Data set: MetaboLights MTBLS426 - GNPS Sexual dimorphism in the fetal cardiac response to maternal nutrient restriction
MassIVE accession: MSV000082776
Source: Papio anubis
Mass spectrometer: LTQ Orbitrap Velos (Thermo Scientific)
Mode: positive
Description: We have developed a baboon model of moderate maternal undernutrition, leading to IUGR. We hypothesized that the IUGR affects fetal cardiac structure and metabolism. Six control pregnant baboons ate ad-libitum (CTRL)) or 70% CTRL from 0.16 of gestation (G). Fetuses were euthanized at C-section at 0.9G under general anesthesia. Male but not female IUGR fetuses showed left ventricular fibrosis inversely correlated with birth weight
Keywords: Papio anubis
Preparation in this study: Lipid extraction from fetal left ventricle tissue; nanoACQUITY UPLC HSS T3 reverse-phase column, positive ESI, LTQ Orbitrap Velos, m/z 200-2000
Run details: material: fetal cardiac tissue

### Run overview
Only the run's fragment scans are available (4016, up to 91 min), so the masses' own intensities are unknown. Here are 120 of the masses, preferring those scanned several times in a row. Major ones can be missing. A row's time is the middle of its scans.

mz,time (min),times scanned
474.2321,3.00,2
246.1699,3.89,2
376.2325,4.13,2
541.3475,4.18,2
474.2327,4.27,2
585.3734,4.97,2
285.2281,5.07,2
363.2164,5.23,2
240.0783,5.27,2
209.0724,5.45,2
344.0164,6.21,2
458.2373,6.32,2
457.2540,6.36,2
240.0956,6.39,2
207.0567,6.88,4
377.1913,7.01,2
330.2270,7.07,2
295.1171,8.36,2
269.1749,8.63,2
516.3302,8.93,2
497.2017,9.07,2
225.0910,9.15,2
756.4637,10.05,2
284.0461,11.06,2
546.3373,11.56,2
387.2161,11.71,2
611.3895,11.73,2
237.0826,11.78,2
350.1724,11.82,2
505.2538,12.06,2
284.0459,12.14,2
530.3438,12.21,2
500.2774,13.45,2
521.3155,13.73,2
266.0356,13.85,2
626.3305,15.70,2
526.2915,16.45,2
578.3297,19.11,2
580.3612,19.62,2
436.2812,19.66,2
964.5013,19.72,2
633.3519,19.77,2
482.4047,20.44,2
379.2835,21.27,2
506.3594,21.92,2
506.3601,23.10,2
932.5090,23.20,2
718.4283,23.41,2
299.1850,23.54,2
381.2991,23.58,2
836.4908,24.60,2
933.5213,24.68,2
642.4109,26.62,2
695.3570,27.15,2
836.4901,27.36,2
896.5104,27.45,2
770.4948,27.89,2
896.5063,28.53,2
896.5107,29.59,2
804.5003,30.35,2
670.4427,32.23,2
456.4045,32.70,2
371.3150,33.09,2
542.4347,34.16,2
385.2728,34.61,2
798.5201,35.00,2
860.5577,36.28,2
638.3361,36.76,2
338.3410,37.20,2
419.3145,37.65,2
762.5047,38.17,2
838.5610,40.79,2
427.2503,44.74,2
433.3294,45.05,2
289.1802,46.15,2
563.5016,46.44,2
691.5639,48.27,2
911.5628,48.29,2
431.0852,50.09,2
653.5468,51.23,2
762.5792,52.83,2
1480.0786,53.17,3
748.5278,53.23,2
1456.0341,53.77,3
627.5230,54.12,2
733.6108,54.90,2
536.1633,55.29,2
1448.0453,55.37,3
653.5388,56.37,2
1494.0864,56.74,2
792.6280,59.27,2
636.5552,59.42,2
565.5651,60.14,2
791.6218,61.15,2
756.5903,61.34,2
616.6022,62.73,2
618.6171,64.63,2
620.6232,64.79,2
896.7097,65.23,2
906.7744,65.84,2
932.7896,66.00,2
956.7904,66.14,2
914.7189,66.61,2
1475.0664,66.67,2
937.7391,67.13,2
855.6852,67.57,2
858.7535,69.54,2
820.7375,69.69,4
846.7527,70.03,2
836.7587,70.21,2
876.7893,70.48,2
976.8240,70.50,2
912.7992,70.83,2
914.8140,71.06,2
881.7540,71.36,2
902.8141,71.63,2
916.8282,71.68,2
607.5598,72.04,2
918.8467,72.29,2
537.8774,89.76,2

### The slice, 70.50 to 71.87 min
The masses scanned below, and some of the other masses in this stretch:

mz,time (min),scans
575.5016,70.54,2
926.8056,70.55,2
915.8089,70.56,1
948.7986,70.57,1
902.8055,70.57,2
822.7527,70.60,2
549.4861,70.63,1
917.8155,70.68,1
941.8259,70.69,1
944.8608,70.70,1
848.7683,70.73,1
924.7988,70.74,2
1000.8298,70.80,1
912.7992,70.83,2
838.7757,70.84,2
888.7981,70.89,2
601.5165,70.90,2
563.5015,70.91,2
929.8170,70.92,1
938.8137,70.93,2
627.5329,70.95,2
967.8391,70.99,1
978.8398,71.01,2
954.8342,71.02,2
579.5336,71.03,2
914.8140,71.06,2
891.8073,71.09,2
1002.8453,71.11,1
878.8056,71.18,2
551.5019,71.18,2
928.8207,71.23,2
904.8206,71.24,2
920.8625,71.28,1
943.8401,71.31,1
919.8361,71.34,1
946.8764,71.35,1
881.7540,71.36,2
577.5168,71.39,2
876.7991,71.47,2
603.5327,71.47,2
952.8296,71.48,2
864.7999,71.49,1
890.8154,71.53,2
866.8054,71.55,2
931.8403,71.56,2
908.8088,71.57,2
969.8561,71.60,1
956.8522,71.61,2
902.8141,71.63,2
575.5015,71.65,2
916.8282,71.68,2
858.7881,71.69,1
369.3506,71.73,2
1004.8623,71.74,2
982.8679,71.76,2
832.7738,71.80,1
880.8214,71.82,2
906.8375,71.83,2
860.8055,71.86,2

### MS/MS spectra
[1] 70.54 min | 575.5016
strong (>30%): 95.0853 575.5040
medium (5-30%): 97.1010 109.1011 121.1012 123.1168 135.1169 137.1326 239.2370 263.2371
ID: C37H67O4+; most likely C37H68O5 as [M+H-H2O]+. No structure assigned. Class: Glycerolipids.
Peaks:
m/z 575.5040 precursor
m/z 263.2371 C18H31O+
m/z 239.2370 C16H31O+
m/z 137.1326 C10H17+
m/z 135.1169 C10H15+
m/z 123.1168 C9H15+
m/z 121.1012 C9H13+
m/z 109.1011 C8H13+
m/z 97.1010 C7H13+
m/z 95.0853 C7H11+

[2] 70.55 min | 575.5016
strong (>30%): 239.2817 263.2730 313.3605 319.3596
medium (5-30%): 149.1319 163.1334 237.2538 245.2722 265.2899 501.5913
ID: Best ion formula, uncertain: C37H67O4+.

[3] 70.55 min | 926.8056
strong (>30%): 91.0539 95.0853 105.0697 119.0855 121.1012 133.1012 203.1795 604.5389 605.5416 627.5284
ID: Best ion formula, uncertain: C59H106NO6+. What was isolated is the M+2 isotope of that ion.

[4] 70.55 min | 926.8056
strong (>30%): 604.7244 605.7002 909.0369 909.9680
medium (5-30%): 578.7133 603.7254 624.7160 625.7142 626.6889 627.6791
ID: Best ion formula, uncertain: C59H106NO6+. What was isolated is the M+2 isotope of that ion.

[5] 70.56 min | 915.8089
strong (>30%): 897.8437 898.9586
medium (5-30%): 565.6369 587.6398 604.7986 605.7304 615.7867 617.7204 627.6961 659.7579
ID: Best ion formula, uncertain: C57H107N2O6+. This ion alone may not settle the call.

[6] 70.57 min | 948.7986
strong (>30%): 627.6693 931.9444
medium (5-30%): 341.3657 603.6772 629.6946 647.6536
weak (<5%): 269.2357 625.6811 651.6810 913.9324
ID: Best ion formula, uncertain: C61H106NO6+. Class: Glycerolipids.
Peaks:
m/z 651.6810 C47H87+
m/z 629.6946 C45H89+
m/z 603.6772 C43H87+

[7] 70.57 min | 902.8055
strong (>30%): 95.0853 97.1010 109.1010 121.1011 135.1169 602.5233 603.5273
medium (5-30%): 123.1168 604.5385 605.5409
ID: Small ions: 135.1169 C10H15+, 123.1168 C9H15+, 121.1011 C9H13+, 109.1010 C8H13+, 97.1010 C7H13+, 95.0853 C7H11+. No formula scored well. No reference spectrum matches.

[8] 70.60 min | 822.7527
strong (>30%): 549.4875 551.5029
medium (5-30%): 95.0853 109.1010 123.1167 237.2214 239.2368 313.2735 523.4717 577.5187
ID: triacylglycerol; TG 48:1; C51H96O6; [M+NH4]+. Sum composition; the individual chains are not resolved.
Peaks:
m/z 577.5187 C37H69O4+
m/z 551.5029 C35H67O4+
m/z 549.4875 C35H65O4+
m/z 523.4717 C33H63O4+
m/z 313.2735 C19H37O3+
m/z 239.2368 C16H31O+
m/z 237.2214 C16H29O+
m/z 123.1167 C9H15+
m/z 109.1010 C8H13+
m/z 95.0853 C7H11+

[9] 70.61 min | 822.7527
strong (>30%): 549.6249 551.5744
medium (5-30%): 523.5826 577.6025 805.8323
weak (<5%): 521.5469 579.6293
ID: Best ion formula, uncertain: C51H100NO6+.

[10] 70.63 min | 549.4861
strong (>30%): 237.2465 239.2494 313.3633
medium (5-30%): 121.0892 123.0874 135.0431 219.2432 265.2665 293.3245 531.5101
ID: Best ion formula, uncertain: C35H65O4+. A better scan would help confirm this. Some main peaks are unassigned, so the spectrum may be mixed.

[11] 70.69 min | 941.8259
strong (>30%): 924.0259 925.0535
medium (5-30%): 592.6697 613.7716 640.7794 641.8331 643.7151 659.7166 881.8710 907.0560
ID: Ion formula C59H109N2O6+; adduct and structure open. This ion alone may not settle the call. Some main peaks are unassigned, so the spectrum may be mixed.

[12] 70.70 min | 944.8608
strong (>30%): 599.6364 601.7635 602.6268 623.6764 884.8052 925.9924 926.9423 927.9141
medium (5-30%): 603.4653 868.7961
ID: Ion formula C60H114NO6+; adduct and structure open.

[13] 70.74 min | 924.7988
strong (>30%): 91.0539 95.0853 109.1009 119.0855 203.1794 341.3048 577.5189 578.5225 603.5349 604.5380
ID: Lipid: TG 56:6 (C59H102O6, [M+NH4]+).
Peaks:
m/z 603.5349 C39H71O4+
m/z 577.5189 C37H69O4+
m/z 341.3048 C21H41O3+
m/z 203.1794 C15H23+
m/z 119.0855 C9H11+
m/z 109.1009 C8H13+
m/z 95.0853 C7H11+
m/z 91.0539 C7H7+

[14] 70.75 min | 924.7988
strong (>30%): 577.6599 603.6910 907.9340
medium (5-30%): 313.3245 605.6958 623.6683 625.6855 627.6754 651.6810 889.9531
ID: Best ion formula, uncertain: C59H106NO6+.

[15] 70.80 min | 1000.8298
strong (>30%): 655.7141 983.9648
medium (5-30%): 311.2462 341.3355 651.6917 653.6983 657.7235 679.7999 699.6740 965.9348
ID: Best ion formula, uncertain: C65H110NO6+.
Peaks:
m/z 657.7235 C47H93+
m/z 655.7141 C47H91+
m/z 653.6983 C47H89+

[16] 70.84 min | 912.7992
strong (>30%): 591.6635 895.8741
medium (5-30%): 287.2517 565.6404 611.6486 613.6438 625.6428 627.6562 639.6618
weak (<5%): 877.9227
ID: Best ion formula, uncertain: C58H106NO6+. A better scan would help confirm this.

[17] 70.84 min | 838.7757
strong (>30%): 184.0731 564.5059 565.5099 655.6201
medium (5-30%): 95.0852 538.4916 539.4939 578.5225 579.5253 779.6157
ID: Small ions: 95.0852 C7H11+. No formula scored well. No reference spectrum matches.

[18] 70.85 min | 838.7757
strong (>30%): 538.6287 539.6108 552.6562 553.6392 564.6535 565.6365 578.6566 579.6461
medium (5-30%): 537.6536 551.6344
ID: Best ion formula, uncertain: C52H102NO6+. What was isolated is the M+2 isotope of that ion.

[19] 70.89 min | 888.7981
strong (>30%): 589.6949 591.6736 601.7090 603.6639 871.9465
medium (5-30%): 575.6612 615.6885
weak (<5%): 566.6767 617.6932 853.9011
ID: Ion formula C56H106NO6+; adduct and structure open. A better scan would help confirm this.

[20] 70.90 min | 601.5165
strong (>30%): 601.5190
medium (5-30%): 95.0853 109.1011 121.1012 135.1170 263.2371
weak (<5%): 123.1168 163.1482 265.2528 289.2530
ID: C39H69O4+; most likely C39H70O5 as [M+H-H2O]+. No structure assigned.
Peaks:
m/z 601.5190 precursor
m/z 289.2530 C20H33O+
m/z 265.2528 C18H33O+
m/z 263.2371 C18H31O+
m/z 163.1482 C12H19+
m/z 135.1170 C10H15+
m/z 123.1168 C9H15+
m/z 121.1012 C9H13+
m/z 109.1011 C8H13+
m/z 95.0853 C7H11+

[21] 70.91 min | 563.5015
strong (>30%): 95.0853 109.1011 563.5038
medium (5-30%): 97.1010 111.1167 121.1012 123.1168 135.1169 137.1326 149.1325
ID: Best ion formula, uncertain: C36H67O4+.
Peaks:
m/z 563.5038 precursor
m/z 149.1325 C11H17+
m/z 137.1326 C10H17+
m/z 135.1169 C10H15+
m/z 123.1168 C9H15+
m/z 121.1012 C9H13+
m/z 111.1167 C8H15+
m/z 109.1011 C8H13+
m/z 97.1010 C7H13+
m/z 95.0853 C7H11+

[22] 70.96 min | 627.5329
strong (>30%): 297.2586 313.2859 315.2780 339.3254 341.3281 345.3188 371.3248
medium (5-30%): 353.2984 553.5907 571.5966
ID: Ion formula C41H71O4+; adduct and structure open. A better scan would help confirm this. Some main peaks are unassigned, so the spectrum may be mixed.

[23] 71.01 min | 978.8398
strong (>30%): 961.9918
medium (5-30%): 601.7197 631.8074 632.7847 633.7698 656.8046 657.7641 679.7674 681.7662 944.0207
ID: Ion formula C63H112NO6+; adduct and structure open. A better scan would help confirm this.

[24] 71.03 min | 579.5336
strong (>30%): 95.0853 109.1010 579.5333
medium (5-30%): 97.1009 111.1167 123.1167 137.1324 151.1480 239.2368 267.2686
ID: Best ion formula, uncertain: C37H71O4+.
Peaks:
m/z 579.5333 precursor
m/z 267.2686 C18H35O+
m/z 239.2368 C16H31O+
m/z 151.1480 C11H19+
m/z 137.1324 C10H17+
m/z 123.1167 C9H15+
m/z 111.1167 C8H15+
m/z 109.1010 C8H13+
m/z 97.1009 C7H13+
m/z 95.0853 C7H11+

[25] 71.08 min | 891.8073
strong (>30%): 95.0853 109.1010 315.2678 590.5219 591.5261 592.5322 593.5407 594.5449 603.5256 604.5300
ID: Best ion formula, uncertain: C55H107N2O6+.
Peaks:
m/z 604.5300 C38H70NO4+
m/z 603.5256 C38H69NO4+•
m/z 594.5449 C37H72NO4+
m/z 592.5322 C37H70NO4+
m/z 315.2678 C22H35O+
m/z 109.1010 C8H13+
m/z 95.0853 C7H11+

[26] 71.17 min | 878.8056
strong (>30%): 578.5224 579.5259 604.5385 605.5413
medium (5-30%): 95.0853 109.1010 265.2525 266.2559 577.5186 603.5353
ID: Best ion formula, uncertain: C55H106NO6+. What was isolated is the M+2 isotope of that ion.

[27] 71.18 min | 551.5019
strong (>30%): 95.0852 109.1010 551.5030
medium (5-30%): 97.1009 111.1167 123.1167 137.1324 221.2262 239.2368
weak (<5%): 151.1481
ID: Ion formula C35H67O4+; adduct and structure open. Class: Glycerolipids.
Peaks:
m/z 551.5030 precursor
m/z 239.2368 C16H31O+
m/z 221.2262 C16H29+
m/z 151.1481 C11H19+
m/z 137.1324 C10H17+
m/z 123.1167 C9H15+
m/z 111.1167 C8H15+
m/z 109.1010 C8H13+
m/z 97.1009 C7H13+
m/z 95.0852 C7H11+

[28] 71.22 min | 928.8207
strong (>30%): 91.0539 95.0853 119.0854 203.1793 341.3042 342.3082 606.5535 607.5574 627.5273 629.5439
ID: Ion formula C59H108NO6+; adduct and structure open. Class: Glycerolipids. What was isolated is the M+2 isotope of that ion.

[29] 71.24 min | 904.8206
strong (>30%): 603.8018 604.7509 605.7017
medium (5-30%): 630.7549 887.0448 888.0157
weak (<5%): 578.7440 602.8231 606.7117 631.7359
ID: Best ion formula, uncertain: C57H108NO6+. What was isolated is the M+2 isotope of that ion.

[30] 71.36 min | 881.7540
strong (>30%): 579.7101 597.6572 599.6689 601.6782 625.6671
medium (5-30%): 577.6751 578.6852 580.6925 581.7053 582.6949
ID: Ion formula C55H102NaO6+; adduct and structure open. A better scan would help confirm this.

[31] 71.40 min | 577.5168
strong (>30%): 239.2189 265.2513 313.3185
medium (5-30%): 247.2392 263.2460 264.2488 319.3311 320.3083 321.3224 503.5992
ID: Best ion formula, uncertain: C37H69O4+.

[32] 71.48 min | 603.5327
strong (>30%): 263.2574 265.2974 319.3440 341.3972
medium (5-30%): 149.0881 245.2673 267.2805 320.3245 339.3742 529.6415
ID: Best ion formula, uncertain: C39H71O4+. Some main peaks are unassigned, so the spectrum may be mixed.

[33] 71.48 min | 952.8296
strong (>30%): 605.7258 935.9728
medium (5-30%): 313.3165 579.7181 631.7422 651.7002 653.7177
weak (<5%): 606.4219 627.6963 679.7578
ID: Best ion formula, uncertain: C61H110NO6+.

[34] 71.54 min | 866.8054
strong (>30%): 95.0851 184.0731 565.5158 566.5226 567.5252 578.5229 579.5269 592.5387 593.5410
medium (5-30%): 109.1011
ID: Small ions: 109.1011 C8H13+, 95.0851 C7H11+. No formula scored well. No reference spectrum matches.

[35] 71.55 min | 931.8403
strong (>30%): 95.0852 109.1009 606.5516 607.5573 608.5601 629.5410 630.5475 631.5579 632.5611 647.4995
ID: Best ion formula, uncertain: C58H111N2O6+. This ion alone may not settle the call.
Peaks:
m/z 632.5611 C40H74NO4+
m/z 631.5579 C36H75N2O6+
m/z 630.5475 C40H72NO4+
m/z 629.5410 C40H71NO4+•
m/z 608.5601 C38H74NO4+
m/z 109.1009 C8H13+
m/z 95.0852 C7H11+

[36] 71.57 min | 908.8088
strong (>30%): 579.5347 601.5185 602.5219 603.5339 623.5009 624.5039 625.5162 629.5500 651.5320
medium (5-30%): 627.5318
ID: Best ion formula, uncertain: C59H106NO5+. This ion alone may not settle the call.
Peaks:
m/z 651.5320 C43H71O4+
m/z 629.5500 C41H73O4+
m/z 627.5318 C41H71O4+
m/z 625.5162 C41H69O4+
m/z 623.5009 C41H67O4+
m/z 603.5339 C39H71O4+
m/z 601.5185 C39H69O4+
m/z 579.5347 C37H71O4+

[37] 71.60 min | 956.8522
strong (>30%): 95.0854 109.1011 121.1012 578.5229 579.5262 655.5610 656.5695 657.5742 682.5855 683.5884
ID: Best ion formula, uncertain: C61H112NO6+. What was isolated is the M+2 isotope of that ion.

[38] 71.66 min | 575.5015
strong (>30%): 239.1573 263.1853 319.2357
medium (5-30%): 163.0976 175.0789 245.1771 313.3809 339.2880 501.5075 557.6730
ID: Ion formula C37H67O4+; adduct and structure open. A better scan would help confirm this. Some main peaks are unassigned, so the spectrum may be mixed.

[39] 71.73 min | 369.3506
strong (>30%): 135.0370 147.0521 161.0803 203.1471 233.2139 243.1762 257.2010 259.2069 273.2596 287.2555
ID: Ion formula C27H45+; adduct and structure open. A better scan would help confirm this. Some main peaks are unassigned, so the spectrum may be mixed.

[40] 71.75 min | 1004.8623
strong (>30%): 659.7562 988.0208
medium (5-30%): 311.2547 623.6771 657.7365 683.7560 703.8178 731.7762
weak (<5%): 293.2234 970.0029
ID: Best ion formula, uncertain: C65H114NO6+.

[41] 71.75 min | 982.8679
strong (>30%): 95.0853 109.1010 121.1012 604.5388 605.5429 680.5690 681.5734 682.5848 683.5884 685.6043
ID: Ion formula C63H114NO6+; adduct and structure open. Class: Glycerolipids. What was isolated is the M+2 isotope of that ion.

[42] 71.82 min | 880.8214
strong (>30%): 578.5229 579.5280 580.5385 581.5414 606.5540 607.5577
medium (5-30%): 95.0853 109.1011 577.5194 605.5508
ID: Small ions: 109.1011 C8H13+, 95.0853 C7H11+. No formula scored well. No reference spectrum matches.

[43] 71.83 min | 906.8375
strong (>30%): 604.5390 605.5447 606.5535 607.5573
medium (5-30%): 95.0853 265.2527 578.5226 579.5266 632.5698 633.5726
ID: Best ion formula, uncertain: C57H110NO6+. What was isolated is the M+2 isotope of that ion.

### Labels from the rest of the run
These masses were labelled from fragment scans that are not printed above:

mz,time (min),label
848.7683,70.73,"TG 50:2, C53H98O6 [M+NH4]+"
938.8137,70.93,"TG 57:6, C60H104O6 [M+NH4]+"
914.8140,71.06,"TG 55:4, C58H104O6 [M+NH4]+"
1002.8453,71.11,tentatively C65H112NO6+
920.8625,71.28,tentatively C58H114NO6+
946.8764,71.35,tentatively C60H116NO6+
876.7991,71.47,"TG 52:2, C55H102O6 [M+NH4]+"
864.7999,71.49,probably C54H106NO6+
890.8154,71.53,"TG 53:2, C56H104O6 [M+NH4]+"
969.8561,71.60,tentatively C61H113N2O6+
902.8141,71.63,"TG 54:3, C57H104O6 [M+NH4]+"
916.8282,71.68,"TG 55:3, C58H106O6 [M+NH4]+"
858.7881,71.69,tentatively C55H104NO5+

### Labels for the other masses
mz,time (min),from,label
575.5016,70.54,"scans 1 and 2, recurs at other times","probably C37H68O5 [M+H-H2O]+ (perhaps background, or a peak's tail)"
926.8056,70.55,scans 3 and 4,perhaps an isotope peak of C59H106NO6+
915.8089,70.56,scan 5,tentatively C57H107N2O6+
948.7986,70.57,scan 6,tentatively C61H106NO6+
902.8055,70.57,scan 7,unknown
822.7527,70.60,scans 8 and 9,"TG 48:1, C51H96O6 [M+NH4]+"
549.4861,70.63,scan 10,tentatively C35H65O4+ (the spectrum may be mixed)
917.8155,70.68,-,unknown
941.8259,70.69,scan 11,probably C59H109N2O6+ (the spectrum may be mixed)
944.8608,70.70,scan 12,probably C60H114NO6+
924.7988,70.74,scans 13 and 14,"TG 56:6, C59H102O6 [M+NH4]+"
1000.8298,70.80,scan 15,tentatively C65H110NO6+
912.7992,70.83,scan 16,tentatively C58H106NO6+
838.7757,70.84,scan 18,perhaps an isotope peak of C52H102NO6+
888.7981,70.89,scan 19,probably C56H106NO6+
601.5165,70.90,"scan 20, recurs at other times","probably C39H70O5 [M+H-H2O]+ (perhaps background, or a peak's tail)"
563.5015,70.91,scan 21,tentatively C36H67O4+
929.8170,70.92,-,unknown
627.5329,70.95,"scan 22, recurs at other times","probably C41H71O4+ (the spectrum may be mixed) (perhaps background, or a peak's tail)"
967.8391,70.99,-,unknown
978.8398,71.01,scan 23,probably C63H112NO6+
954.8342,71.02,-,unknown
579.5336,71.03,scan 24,tentatively C37H71O4+
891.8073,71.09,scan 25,tentatively C55H107N2O6+
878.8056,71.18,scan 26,perhaps an isotope peak of C55H106NO6+
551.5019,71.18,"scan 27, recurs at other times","C35H67O4+ (perhaps background, or a peak's tail)"
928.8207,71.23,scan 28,perhaps an isotope peak of C59H108NO6+
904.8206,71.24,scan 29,perhaps an isotope peak of C57H108NO6+
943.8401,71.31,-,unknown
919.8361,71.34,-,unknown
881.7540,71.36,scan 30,probably C55H102NaO6+
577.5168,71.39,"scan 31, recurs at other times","tentatively C37H69O4+ (perhaps background, or a peak's tail)"
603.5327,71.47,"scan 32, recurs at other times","tentatively C39H71O4+ (the spectrum may be mixed) (perhaps background, or a peak's tail)"
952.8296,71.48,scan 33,tentatively C61H110NO6+
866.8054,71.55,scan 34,unknown
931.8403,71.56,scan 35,tentatively C58H111N2O6+
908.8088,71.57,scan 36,tentatively C59H106NO5+
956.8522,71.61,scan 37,perhaps an isotope peak of C61H112NO6+
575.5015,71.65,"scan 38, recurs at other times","probably C37H67O4+ (the spectrum may be mixed) (perhaps background, or a peak's tail)"
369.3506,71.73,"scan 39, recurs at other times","probably C27H45+ (the spectrum may be mixed) (perhaps background, or a peak's tail)"
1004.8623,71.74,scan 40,tentatively C65H114NO6+
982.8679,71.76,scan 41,perhaps an isotope peak of C63H114NO6+
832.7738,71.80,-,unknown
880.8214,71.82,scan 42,unknown
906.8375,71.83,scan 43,perhaps an isotope peak of C57H110NO6+
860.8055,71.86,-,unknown